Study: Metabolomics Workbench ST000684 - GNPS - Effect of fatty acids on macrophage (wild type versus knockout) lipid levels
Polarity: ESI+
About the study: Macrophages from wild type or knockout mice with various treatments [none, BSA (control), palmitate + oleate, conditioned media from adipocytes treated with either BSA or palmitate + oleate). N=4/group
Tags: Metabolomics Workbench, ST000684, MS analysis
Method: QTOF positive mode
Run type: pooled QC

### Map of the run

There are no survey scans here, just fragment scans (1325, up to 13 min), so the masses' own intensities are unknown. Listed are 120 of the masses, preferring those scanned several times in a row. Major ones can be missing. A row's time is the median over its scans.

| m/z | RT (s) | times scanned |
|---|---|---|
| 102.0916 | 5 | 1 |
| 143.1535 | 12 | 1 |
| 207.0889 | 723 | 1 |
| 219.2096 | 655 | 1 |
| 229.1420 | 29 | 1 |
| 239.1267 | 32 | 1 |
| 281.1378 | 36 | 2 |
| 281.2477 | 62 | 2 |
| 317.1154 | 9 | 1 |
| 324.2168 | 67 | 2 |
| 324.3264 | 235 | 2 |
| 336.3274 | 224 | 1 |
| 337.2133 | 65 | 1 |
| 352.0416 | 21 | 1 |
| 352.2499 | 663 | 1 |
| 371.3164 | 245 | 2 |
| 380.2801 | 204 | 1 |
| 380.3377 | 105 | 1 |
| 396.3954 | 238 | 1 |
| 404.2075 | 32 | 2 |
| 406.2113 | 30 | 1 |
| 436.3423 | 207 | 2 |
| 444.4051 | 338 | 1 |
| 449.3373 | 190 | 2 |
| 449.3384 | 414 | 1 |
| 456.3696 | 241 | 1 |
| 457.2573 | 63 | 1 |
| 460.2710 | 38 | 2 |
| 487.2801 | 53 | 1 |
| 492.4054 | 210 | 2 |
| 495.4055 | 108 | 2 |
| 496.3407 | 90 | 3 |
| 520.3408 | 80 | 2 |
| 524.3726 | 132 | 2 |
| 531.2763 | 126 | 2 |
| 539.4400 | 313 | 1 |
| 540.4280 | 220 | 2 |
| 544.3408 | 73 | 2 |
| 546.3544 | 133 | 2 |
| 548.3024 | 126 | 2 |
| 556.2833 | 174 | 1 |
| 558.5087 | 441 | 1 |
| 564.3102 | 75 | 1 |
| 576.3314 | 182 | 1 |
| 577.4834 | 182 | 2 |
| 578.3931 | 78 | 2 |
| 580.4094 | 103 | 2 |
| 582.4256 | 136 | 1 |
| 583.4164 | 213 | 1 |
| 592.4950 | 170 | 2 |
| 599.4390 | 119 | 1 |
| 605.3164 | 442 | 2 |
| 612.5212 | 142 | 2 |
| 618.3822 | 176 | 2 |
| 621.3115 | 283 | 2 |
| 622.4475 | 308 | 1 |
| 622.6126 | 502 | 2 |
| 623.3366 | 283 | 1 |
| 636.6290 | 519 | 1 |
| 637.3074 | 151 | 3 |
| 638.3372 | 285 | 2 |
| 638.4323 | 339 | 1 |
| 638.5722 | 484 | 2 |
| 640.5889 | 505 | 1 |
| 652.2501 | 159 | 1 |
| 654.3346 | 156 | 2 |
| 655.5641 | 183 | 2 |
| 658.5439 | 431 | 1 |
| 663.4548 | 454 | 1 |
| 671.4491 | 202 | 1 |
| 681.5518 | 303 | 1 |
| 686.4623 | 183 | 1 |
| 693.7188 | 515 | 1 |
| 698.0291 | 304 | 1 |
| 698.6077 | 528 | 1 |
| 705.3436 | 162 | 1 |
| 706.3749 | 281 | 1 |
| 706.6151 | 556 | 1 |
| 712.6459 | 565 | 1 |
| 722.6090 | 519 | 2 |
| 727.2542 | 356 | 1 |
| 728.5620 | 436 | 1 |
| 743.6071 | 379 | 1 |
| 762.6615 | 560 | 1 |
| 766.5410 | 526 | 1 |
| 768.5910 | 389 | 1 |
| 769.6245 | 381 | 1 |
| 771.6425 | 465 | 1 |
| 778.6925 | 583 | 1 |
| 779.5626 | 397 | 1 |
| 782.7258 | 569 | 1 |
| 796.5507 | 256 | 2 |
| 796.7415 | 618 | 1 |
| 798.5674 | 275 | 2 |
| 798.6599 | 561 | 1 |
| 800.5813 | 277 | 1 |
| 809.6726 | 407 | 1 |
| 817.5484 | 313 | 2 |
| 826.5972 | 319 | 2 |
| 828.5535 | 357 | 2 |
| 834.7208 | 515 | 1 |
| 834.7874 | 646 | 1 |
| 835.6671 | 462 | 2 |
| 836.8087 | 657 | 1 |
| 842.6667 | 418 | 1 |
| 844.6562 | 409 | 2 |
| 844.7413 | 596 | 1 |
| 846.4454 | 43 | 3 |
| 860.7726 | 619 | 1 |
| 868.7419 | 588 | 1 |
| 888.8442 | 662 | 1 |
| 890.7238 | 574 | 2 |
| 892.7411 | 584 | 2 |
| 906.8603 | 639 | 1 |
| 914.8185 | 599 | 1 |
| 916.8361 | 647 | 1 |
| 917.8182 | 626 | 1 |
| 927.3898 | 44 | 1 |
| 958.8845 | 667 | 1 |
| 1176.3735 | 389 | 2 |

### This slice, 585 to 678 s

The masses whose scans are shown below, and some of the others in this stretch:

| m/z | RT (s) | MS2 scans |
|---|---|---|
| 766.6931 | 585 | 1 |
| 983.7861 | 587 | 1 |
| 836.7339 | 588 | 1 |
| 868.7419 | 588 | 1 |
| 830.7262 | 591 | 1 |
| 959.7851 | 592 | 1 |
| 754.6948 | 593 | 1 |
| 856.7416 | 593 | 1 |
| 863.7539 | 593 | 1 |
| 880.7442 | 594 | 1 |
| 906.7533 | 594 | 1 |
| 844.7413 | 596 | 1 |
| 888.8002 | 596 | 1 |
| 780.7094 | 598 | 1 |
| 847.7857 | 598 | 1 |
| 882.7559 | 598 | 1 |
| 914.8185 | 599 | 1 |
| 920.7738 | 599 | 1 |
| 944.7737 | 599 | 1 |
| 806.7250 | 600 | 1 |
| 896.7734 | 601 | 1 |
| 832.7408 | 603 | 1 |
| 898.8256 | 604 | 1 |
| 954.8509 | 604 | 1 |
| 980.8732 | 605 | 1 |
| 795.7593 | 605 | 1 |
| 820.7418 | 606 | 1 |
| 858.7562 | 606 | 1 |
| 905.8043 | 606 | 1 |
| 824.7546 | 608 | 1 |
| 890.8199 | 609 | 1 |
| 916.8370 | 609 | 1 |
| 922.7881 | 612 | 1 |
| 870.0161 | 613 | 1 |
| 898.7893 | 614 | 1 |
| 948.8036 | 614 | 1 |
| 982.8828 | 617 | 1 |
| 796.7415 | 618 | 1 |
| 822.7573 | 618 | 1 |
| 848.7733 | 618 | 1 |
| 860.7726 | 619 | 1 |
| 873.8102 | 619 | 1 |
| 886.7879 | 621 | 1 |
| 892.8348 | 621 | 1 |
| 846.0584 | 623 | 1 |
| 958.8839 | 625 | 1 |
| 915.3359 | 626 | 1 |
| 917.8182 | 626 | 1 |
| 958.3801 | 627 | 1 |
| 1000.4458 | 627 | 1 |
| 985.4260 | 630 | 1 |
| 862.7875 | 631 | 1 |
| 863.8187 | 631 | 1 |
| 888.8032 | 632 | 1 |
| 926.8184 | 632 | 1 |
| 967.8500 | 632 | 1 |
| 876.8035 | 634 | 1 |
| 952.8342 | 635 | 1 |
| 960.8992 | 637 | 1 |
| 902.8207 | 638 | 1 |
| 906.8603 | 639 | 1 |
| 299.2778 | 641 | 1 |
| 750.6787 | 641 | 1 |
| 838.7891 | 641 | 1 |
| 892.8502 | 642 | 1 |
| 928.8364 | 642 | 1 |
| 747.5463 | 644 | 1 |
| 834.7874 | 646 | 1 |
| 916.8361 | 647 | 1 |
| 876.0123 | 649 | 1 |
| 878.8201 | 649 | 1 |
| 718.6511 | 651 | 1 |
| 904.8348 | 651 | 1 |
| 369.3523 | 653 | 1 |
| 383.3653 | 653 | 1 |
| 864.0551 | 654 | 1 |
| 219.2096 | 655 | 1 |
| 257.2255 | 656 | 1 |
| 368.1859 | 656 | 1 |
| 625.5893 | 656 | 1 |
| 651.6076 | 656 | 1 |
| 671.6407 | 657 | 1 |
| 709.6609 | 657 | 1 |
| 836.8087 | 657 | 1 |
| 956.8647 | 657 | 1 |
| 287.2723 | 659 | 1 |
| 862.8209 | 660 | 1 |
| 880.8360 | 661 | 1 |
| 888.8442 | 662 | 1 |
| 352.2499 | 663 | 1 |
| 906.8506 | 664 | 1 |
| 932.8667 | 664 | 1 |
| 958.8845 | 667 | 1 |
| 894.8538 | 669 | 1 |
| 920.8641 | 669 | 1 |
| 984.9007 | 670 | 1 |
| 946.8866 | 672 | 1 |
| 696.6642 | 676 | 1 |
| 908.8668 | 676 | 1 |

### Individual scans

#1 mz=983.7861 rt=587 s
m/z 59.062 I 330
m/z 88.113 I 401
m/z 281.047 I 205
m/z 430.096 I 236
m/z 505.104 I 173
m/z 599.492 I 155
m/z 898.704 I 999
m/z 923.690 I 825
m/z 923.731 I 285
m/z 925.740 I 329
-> Tentative composition C63H103N2O6+. Another ion of the same compound would help confirm this. Confidence 0.88.
Peaks: 88.113 C5H14N+; 599.492 C41H63N2O+; 898.704 C62H92NO3+; 923.731 C61H97NO5+•; 925.740 C60H97N2O5+

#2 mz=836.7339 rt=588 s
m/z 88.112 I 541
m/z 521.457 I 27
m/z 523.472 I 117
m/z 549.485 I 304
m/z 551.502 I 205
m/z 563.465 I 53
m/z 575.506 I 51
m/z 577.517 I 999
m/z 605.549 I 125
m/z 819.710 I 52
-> Tentative composition C51H98NO7+. Confidence 0.67.
Peaks: 523.472 C33H63O4+; 549.485 C35H65O4+; 551.502 C35H67O4+; 563.465 C35H63O5+; 577.517 C37H69O4+; 605.549 C39H73O4+; 819.710 C51H95O7+

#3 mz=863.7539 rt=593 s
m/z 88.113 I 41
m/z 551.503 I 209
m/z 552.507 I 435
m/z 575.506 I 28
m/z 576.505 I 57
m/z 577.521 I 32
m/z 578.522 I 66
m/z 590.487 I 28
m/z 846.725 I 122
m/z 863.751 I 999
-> Precursor loses NH3 to 846.725. Fragments with one fitting formula: 88.113 C5H14N+.

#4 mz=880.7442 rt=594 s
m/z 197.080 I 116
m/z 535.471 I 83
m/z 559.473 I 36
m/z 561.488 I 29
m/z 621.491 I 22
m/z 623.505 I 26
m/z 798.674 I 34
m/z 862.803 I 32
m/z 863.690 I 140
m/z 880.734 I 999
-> Tentative composition C56H98NO6+. A better scan would help confirm this. Confidence 0.59.
Peaks: 197.080 C10H13O4+; 535.471 C34H63O4+; 561.488 C36H65O4+; 621.491 C37H67NO6+•; 623.505 C41H67O4+; 798.674 C54H88NO3+; 880.734 C56H98NO6+ precursor

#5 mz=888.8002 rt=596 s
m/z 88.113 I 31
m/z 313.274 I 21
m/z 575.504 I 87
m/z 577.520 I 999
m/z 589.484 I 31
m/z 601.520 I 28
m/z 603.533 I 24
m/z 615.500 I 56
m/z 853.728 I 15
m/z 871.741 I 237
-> C56H106NO6+; most likely C56H102O6 as [M+NH4]+. No structure assigned. Confidence 0.91.
Peaks: 575.504 C37H67O4+; 577.520 C37H69O4+

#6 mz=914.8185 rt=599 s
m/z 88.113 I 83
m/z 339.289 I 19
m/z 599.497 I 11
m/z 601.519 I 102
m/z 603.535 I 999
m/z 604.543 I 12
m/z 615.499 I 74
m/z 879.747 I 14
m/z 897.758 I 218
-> C58H108NO6+; most likely C58H104O6 as [M+NH4]+. No structure assigned. Confidence 0.99. Class: Glycerolipids.
Peaks: 601.519 C39H69O4+; 603.535 C39H71O4+; 615.499 C39H67O5+

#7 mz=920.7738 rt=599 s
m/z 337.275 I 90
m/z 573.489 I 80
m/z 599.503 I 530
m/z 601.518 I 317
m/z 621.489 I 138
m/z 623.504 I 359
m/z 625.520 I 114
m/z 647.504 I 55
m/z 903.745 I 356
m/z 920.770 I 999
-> triacylglycerol; TG 56:8; C59H98O6; [M+NH4]+.
Peaks: 337.275 C21H37O3+; 599.503 C39H67O4+; 601.518 C39H69O4+; 621.489 C41H65O4+; 623.504 C41H67O4+; 625.520 C41H69O4+; 647.504 C43H67O4+; 903.745 C59H99O6+; 920.770 C59H102NO6+ precursor

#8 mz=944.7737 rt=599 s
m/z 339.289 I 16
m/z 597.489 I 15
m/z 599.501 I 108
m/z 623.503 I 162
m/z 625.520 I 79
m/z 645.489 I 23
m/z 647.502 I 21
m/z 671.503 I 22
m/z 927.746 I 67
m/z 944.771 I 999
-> [M+NH4]+ of TG 58:10, C61H98O6 (rule-based lipid annotation).
Peaks: 339.289 C21H39O3+; 599.501 C39H67O4+; 623.503 C41H67O4+; 625.520 C41H69O4+; 645.489 C43H65O4+; 647.502 C43H67O4+; 671.503 C45H67O4+; 927.746 C61H99O6+; 944.771 C61H102NO6+ precursor

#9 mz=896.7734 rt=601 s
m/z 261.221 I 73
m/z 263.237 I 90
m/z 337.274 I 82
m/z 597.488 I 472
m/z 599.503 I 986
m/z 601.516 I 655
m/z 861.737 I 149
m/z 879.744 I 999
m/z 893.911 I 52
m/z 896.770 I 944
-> triacylglycerol; TG 54:6; C57H98O6; [M+NH4]+.
Peaks: 261.221 C18H29O+; 263.237 C18H31O+; 337.274 C21H37O3+; 597.488 C39H65O4+; 599.503 C39H67O4+; 601.516 C39H69O4+; 879.744 C57H99O6+; 896.770 C57H102NO6+ precursor

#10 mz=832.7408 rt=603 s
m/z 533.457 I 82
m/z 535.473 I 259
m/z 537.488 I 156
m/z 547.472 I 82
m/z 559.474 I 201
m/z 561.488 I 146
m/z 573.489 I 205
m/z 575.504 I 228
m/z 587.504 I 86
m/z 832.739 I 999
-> Level 3: TG 49:3 | C52H94O6 | [M+NH4]+.
Peaks: 533.457 C34H61O4+; 535.473 C34H63O4+; 537.488 C34H65O4+; 547.472 C35H63O4+; 559.474 C36H63O4+; 561.488 C36H65O4+; 573.489 C37H65O4+; 575.504 C37H67O4+; 587.504 C38H67O4+; 832.739 C52H98NO6+ precursor

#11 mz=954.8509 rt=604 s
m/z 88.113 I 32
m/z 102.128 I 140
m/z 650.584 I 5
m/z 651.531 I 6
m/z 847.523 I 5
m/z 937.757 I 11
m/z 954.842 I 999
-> Tentative composition C61H112NO6+. Confidence 0.55.

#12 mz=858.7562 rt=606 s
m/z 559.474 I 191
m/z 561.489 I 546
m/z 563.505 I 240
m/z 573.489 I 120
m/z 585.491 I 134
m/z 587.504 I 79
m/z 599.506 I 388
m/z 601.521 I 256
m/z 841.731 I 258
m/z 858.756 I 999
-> Level 3: TG 51:4 | C54H96O6 | [M+NH4]+.
Peaks: 559.474 C36H63O4+; 561.489 C36H65O4+; 563.505 C36H67O4+; 573.489 C37H65O4+; 587.504 C38H67O4+; 599.506 C39H67O4+; 601.521 C39H69O4+; 841.731 C54H97O6+; 858.756 C54H100NO6+ precursor

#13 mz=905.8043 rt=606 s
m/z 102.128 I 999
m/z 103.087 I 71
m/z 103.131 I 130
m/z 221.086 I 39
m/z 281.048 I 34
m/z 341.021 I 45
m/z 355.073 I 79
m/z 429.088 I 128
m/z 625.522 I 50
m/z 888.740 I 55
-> Fragments with one fitting formula: 103.087 C4H11N2O+, 102.128 C6H16N+.

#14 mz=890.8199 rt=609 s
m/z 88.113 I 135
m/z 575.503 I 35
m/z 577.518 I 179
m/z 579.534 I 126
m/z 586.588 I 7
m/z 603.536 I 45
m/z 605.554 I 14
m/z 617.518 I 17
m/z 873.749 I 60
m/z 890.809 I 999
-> Ion formula C56H108NO6+; adduct and structure open. Confidence 0.98. Class: Glycerolipids.
Peaks: 575.503 C37H67O4+; 577.518 C37H69O4+; 579.534 C37H71O4+; 586.588 C40H76NO+; 603.536 C39H71O4+; 890.809 C56H108NO6+ precursor

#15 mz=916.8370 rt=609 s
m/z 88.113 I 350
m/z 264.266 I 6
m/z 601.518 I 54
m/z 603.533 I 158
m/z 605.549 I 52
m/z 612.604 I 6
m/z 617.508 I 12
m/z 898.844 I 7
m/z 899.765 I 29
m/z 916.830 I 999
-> Ion formula C58H110NO6+; adduct and structure open. Confidence 0.99. Class: Glycerolipids.
Peaks: 601.518 C39H69O4+; 603.533 C39H71O4+; 605.549 C39H73O4+; 916.830 C58H110NO6+ precursor

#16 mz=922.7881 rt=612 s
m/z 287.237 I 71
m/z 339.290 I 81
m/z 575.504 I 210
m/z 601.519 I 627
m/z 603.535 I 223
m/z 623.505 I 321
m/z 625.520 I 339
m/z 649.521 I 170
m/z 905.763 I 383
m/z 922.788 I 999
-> triacylglycerol; TG 56:7; C59H100O6; [M+NH4]+. Only the total of carbons and double bonds is known.
Peaks: 287.237 C20H31O+; 339.290 C21H39O3+; 575.504 C37H67O4+; 601.519 C39H69O4+; 603.535 C39H71O4+; 623.505 C41H67O4+; 625.520 C41H69O4+; 649.521 C43H69O4+; 905.763 C59H101O6+; 922.788 C59H104NO6+ precursor

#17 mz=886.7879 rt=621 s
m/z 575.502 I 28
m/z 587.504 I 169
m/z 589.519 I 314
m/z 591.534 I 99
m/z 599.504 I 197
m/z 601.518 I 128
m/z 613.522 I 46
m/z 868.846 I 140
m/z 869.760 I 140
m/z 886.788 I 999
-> Lipid: TG 53:4 (C56H100O6, [M+NH4]+).
Peaks: 575.502 C37H67O4+; 587.504 C38H67O4+; 589.519 C38H69O4+; 591.534 C38H71O4+; 599.504 C39H67O4+; 601.518 C39H69O4+; 869.760 C56H101O6+; 886.788 C56H104NO6+ precursor

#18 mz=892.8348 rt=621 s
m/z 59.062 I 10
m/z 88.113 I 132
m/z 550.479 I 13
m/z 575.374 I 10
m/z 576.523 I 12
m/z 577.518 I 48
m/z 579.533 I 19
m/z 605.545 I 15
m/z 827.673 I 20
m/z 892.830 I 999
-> Ion formula C56H110NO6+; adduct and structure open. Confidence 0.95. Class: Glycerolipids.
Peaks: 550.479 C34H64NO4+; 577.518 C37H69O4+; 579.533 C37H71O4+; 605.545 C39H73O4+; 892.830 C56H110NO6+ precursor

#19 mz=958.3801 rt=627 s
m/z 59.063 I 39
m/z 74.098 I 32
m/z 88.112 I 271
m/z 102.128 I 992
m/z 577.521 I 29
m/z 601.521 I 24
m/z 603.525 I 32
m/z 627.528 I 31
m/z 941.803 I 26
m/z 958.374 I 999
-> Fragments with one fitting formula: 102.128 C6H16N+, 88.112 C5H14N+.

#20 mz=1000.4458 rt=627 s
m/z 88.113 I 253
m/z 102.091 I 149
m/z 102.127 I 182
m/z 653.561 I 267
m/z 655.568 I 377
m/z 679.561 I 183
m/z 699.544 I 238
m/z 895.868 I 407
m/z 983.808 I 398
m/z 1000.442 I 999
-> Fragments with one fitting formula: 102.127 C6H16N+, 102.091 C5H12NO+, 88.113 C5H14N+.

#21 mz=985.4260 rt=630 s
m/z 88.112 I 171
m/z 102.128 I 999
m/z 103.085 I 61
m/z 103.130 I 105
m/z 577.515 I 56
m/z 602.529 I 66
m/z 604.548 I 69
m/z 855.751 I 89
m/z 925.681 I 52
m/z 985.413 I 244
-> Fragments with one fitting formula: 103.085 C4H11N2O+, 102.128 C6H16N+, 88.112 C5H14N+.

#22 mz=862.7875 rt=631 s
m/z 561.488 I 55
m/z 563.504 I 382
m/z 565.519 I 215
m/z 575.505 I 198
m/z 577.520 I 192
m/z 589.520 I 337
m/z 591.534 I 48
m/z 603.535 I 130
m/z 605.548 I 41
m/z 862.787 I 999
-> triacylglycerol; TG 51:2; C54H100O6; [M+NH4]+.
Peaks: 561.488 C36H65O4+; 563.504 C36H67O4+; 565.519 C36H69O4+; 575.505 C37H67O4+; 577.520 C37H69O4+; 589.520 C38H69O4+; 591.534 C38H71O4+; 603.535 C39H71O4+; 605.548 C39H73O4+; 862.787 C54H104NO6+ precursor

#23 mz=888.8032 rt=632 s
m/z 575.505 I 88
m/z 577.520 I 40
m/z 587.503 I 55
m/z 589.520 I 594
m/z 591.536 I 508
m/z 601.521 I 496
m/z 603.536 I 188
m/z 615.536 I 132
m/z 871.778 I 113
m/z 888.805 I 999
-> Lipid: TG 53:3 (C56H102O6, [M+NH4]+).
Peaks: 575.505 C37H67O4+; 577.520 C37H69O4+; 587.503 C38H67O4+; 589.520 C38H69O4+; 591.536 C38H71O4+; 601.521 C39H69O4+; 603.536 C39H71O4+; 615.536 C40H71O4+; 871.778 C56H103O6+; 888.805 C56H106NO6+ precursor

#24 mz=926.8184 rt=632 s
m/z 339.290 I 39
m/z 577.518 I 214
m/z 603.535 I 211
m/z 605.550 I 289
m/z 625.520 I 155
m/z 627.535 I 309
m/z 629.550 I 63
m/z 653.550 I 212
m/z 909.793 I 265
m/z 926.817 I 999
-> triacylglycerol; TG 56:5; C59H104O6; [M+NH4]+.
Peaks: 339.290 C21H39O3+; 577.518 C37H69O4+; 603.535 C39H71O4+; 605.550 C39H73O4+; 625.520 C41H69O4+; 627.535 C41H71O4+; 629.550 C41H73O4+; 653.550 C43H73O4+; 909.793 C59H105O6+; 926.817 C59H108NO6+ precursor

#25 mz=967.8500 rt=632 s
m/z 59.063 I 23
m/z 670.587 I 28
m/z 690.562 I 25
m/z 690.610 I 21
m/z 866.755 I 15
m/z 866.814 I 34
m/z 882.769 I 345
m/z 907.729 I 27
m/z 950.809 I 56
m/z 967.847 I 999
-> Tentative composition C61H111N2O6+. Another ion of the same compound would help confirm this. Confidence 0.80.
Peaks: 690.562 C42H76NO6+; 866.755 C56H100NO5+; 882.769 C60H100NO3+; 950.809 C61H108NO6+; 967.847 C61H111N2O6+ precursor

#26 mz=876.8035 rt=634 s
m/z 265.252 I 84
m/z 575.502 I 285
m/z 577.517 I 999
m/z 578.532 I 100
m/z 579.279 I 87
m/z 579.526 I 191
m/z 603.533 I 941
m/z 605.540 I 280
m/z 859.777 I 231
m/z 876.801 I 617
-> Ion formula C55H106NO6+; adduct and structure open. Confidence 0.99. Class: Glycerolipids.
Peaks: 265.252 C18H33O+; 575.502 C37H67O4+; 577.517 C37H69O4+; 603.533 C39H71O4+; 605.540 C38H71NO4+•; 859.777 C55H103O6+; 876.801 C55H106NO6+ precursor

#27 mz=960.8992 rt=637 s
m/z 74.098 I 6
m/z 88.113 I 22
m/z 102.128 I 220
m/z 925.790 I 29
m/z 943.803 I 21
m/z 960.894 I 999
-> Tentative composition C61H118NO6+. Confidence 0.83. Class: Glycerolipids.

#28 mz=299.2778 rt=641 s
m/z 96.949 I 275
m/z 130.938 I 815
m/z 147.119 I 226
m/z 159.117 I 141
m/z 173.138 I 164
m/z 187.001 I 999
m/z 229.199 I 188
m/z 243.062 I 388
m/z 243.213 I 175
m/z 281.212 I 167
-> Precursor loses C4H8 to 243.213.

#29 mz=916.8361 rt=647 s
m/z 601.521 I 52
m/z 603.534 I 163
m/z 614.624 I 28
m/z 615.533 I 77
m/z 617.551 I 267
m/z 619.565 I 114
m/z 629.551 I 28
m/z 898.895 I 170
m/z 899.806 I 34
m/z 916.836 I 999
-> triacylglycerol; TG 55:3; C58H106O6; [M+NH4]+. Only the total of carbons and double bonds is known.
Peaks: 601.521 C39H69O4+; 603.534 C39H71O4+; 614.624 C42H80NO+; 615.533 C40H71O4+; 617.551 C40H73O4+; 619.565 C40H75O4+; 629.551 C41H73O4+; 899.806 C58H107O6+; 916.836 C58H110NO6+ precursor

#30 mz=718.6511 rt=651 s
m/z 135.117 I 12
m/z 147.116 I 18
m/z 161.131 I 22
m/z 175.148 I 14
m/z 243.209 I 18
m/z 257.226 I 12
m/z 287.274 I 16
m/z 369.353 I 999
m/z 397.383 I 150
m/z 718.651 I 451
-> Fragments are those of a cholesteryl ester. Mass fits CE 22:4, C49H80O2, as [M+NH4]+.
Peaks: 369.353 C27H45+; 397.383 C29H49+; 718.651 C49H84NO2+ precursor

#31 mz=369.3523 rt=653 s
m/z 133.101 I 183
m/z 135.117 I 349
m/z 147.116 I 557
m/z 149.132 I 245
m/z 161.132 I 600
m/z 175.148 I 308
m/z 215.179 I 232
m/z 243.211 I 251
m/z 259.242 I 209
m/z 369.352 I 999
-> Ion formula C27H45+; adduct and structure open. Confidence 1.00. Class: Steroids and steroid derivatives.
Peaks: 133.101 C10H13+; 135.117 C10H15+; 147.116 C11H15+; 149.132 C11H17+; 161.132 C12H17+; 175.148 C13H19+; 215.179 C16H23+; 243.211 C18H27+; 259.242 C19H31+; 369.352 C27H45+ precursor

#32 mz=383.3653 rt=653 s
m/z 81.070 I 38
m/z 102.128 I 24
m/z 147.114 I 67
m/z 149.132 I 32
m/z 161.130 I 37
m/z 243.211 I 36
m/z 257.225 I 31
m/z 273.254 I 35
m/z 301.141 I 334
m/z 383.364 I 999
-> Fragments with one fitting formula: 149.132 C11H17+, 102.128 C6H16N+, 81.070 C6H9+.

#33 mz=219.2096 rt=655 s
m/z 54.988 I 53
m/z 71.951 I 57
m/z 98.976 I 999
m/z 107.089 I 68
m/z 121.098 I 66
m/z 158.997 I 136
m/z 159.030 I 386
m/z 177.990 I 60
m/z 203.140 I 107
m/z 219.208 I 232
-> Tentative composition C16H27+. A better scan would help confirm this. Much of the strong signal is not assigned to this ion.

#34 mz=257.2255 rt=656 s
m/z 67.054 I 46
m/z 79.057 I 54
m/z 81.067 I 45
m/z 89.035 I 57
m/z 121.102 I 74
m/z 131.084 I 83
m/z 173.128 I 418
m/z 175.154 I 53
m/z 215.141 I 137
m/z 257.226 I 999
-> Fragments with one fitting formula: 67.054 C5H7+.

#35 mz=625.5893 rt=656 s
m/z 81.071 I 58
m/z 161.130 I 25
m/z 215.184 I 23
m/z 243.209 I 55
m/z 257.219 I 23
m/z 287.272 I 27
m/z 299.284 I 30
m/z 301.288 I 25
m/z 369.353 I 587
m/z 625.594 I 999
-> Fragments with one fitting formula: 81.071 C6H9+. Ranked ion formulas (unconfirmed): C43H77O2+, score 0.35.

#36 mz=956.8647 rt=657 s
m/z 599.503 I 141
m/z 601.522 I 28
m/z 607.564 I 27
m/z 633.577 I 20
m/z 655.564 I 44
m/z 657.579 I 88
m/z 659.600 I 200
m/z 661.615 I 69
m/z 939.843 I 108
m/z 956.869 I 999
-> Ion formula C61H114NO6+; adduct and structure open. Confidence 1.00. Class: Glycerolipids.
Peaks: 599.503 C39H67O4+; 607.564 C39H75O4+; 633.577 C41H77O4+; 655.564 C43H75O4+; 657.579 C43H77O4+; 661.615 C43H81O4+; 956.869 C61H114NO6+ precursor

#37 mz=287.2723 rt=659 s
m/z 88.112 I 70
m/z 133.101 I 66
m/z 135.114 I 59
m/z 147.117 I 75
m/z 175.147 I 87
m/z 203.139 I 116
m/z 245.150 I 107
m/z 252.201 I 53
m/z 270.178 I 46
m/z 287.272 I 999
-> Fragments with one fitting formula: 147.117 C11H15+, 133.101 C10H13+.

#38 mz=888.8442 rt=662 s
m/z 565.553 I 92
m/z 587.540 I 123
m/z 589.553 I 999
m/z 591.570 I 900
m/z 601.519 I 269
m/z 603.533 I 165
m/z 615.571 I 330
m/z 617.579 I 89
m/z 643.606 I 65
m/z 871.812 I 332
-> Tentative composition C57H110NO5+.
Peaks: 565.553 C37H73O3+; 587.540 C39H71O3+; 589.553 C39H73O3+; 591.570 C39H75O3+; 603.533 C39H71O4+; 615.571 C41H75O3+; 871.812 C57H107O5+

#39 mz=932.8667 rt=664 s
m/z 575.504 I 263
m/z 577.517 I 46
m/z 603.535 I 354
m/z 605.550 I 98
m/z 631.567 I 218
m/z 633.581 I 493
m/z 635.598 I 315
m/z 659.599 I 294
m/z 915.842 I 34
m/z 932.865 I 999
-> triacylglycerol; TG 56:2; C59H110O6; [M+NH4]+.
Peaks: 575.504 C37H67O4+; 577.517 C37H69O4+; 603.535 C39H71O4+; 605.550 C39H73O4+; 631.567 C41H75O4+; 633.581 C41H77O4+; 635.598 C41H79O4+; 659.599 C43H79O4+; 932.865 C59H114NO6+ precursor

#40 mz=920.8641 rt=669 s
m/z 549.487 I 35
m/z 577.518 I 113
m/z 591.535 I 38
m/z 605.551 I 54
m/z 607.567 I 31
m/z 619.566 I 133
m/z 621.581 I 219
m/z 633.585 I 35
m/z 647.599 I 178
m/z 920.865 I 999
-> [M+NH4]+ of TG 55:1, C58H110O6 (rule-based lipid annotation). Only the total of carbons and double bonds is known.
Peaks: 549.487 C35H65O4+; 577.518 C37H69O4+; 591.535 C38H71O4+; 605.551 C39H73O4+; 607.567 C39H75O4+; 619.566 C40H75O4+; 621.581 C40H77O4+; 647.599 C42H79O4+; 920.865 C58H114NO6+ precursor

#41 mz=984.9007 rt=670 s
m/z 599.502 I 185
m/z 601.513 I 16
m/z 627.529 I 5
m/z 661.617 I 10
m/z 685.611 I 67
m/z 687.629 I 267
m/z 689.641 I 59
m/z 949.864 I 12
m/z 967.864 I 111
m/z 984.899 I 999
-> triacylglycerol; TG 60:4; C63H114O6; [M+NH4]+.
Peaks: 599.502 C39H67O4+; 601.513 C39H69O4+; 685.611 C45H81O4+; 687.629 C45H83O4+; 689.641 C45H85O4+; 967.864 C63H115O6+; 984.899 C63H118NO6+ precursor

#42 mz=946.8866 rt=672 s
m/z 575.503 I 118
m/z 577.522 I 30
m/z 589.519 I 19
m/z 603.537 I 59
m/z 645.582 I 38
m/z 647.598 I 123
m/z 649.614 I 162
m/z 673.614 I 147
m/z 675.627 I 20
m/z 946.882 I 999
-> [M+NH4]+ of TG 57:2, C60H112O6 (rule-based lipid annotation).
Peaks: 575.503 C37H67O4+; 589.519 C38H69O4+; 603.537 C39H71O4+; 645.582 C42H77O4+; 647.598 C42H79O4+; 649.614 C42H81O4+; 673.614 C44H81O4+; 675.627 C44H83O4+; 946.882 C60H116NO6+ precursor

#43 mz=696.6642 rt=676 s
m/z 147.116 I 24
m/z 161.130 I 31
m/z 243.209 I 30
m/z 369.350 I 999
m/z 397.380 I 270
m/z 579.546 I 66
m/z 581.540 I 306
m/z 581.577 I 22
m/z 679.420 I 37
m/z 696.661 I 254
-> [M+NH4]+ of CE 20:1, C47H82O2 (rule-based lipid annotation).
Peaks: 369.350 C27H45+; 397.380 C29H49+; 579.546 C41H71O+; 696.661 C47H86NO2+ precursor

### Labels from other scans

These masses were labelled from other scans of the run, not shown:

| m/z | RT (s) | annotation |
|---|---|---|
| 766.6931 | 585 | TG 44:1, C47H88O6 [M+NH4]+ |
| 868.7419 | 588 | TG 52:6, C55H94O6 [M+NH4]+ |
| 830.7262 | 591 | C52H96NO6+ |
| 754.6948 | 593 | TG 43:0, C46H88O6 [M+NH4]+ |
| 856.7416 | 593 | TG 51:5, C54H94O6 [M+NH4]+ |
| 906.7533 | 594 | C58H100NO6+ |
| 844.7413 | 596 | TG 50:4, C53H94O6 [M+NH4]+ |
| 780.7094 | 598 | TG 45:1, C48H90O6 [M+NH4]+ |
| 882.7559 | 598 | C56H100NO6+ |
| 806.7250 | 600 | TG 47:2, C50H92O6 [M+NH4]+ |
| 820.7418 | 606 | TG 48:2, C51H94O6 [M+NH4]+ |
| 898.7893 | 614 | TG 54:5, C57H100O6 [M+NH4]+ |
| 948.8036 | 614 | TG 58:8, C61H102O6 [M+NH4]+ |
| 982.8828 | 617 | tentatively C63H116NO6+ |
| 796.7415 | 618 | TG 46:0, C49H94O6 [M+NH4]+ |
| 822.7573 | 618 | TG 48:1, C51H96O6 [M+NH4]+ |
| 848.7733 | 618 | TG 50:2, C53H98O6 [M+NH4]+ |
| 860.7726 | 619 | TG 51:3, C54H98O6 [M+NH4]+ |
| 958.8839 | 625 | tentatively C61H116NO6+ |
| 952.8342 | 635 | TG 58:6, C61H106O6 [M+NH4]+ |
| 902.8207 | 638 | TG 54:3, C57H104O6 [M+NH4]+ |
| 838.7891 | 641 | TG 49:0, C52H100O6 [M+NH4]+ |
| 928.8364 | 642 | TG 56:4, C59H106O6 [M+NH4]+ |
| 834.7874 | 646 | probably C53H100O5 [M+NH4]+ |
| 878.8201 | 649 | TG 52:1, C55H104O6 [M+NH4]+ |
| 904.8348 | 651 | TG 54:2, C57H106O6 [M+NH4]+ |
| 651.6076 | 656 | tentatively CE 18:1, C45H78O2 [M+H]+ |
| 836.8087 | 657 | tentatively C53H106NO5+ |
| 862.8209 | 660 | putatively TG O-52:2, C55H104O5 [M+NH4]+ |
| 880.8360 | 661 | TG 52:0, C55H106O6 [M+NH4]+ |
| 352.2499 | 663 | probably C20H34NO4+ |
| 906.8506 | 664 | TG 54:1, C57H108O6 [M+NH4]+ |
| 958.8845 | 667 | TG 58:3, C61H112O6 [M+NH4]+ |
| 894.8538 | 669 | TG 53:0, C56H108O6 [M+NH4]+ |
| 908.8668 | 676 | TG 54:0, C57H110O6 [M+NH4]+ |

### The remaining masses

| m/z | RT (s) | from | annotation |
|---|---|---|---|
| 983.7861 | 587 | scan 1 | tentatively C63H103N2O6+ |
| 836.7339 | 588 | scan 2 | tentatively C51H98NO7+ |
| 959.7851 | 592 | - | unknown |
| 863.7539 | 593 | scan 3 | unknown |
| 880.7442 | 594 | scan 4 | tentatively C56H98NO6+ |
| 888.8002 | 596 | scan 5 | probably C56H102O6 [M+NH4]+ |
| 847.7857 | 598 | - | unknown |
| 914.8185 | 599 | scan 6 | probably C58H104O6 [M+NH4]+ |
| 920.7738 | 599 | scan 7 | TG 56:8, C59H98O6 [M+NH4]+ |
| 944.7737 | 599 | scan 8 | TG 58:10, C61H98O6 [M+NH4]+ |
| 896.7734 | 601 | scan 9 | TG 54:6, C57H98O6 [M+NH4]+ |
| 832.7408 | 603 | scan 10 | TG 49:3, C52H94O6 [M+NH4]+ |
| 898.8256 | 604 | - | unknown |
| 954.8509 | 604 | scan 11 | tentatively C61H112NO6+ |
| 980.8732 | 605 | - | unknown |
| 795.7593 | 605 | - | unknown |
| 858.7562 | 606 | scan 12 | TG 51:4, C54H96O6 [M+NH4]+ |
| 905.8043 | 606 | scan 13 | unknown |
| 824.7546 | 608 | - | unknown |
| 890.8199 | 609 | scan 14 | C56H108NO6+ |
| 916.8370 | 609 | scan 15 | C58H110NO6+ |
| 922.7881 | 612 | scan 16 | TG 56:7, C59H100O6 [M+NH4]+ |
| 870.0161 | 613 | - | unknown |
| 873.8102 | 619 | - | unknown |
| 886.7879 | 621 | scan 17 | TG 53:4, C56H100O6 [M+NH4]+ |
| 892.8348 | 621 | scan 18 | C56H110NO6+ |
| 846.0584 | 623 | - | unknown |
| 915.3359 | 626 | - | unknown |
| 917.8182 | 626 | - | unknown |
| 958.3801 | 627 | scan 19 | unknown |
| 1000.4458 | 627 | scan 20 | unknown |
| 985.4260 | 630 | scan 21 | unknown |
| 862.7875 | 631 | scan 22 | TG 51:2, C54H100O6 [M+NH4]+ |
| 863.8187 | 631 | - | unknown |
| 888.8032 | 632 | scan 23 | TG 53:3, C56H102O6 [M+NH4]+ |
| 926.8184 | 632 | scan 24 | TG 56:5, C59H104O6 [M+NH4]+ |
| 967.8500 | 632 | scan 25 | tentatively C61H111N2O6+ |
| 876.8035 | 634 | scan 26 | C55H106NO6+ |
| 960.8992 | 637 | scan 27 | tentatively C61H118NO6+ |
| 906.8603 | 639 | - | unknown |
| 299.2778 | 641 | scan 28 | unknown |
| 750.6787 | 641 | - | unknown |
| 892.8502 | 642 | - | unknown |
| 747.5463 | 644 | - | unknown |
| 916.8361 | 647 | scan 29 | TG 55:3, C58H106O6 [M+NH4]+ |
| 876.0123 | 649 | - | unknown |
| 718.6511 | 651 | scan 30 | CE 22:4, C49H80O2 [M+NH4]+ |
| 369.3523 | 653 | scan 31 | C27H45+ |
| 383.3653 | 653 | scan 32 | unknown |
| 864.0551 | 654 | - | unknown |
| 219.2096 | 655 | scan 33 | tentatively C16H27+ (the spectrum may be mixed) |
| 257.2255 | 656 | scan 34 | unknown |
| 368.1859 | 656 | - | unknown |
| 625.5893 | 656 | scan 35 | unknown |
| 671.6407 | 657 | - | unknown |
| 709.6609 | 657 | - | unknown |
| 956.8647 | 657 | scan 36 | C61H114NO6+ |
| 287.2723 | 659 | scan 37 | unknown |
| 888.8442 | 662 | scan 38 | tentatively C57H110NO5+ |
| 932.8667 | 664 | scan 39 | TG 56:2, C59H110O6 [M+NH4]+ |
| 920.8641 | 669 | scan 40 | TG 55:1, C58H110O6 [M+NH4]+ |
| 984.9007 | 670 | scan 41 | TG 60:4, C63H114O6 [M+NH4]+ |
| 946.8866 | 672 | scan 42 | TG 57:2, C60H112O6 [M+NH4]+ |
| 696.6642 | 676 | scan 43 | CE 20:1, C47H82O2 [M+NH4]+ |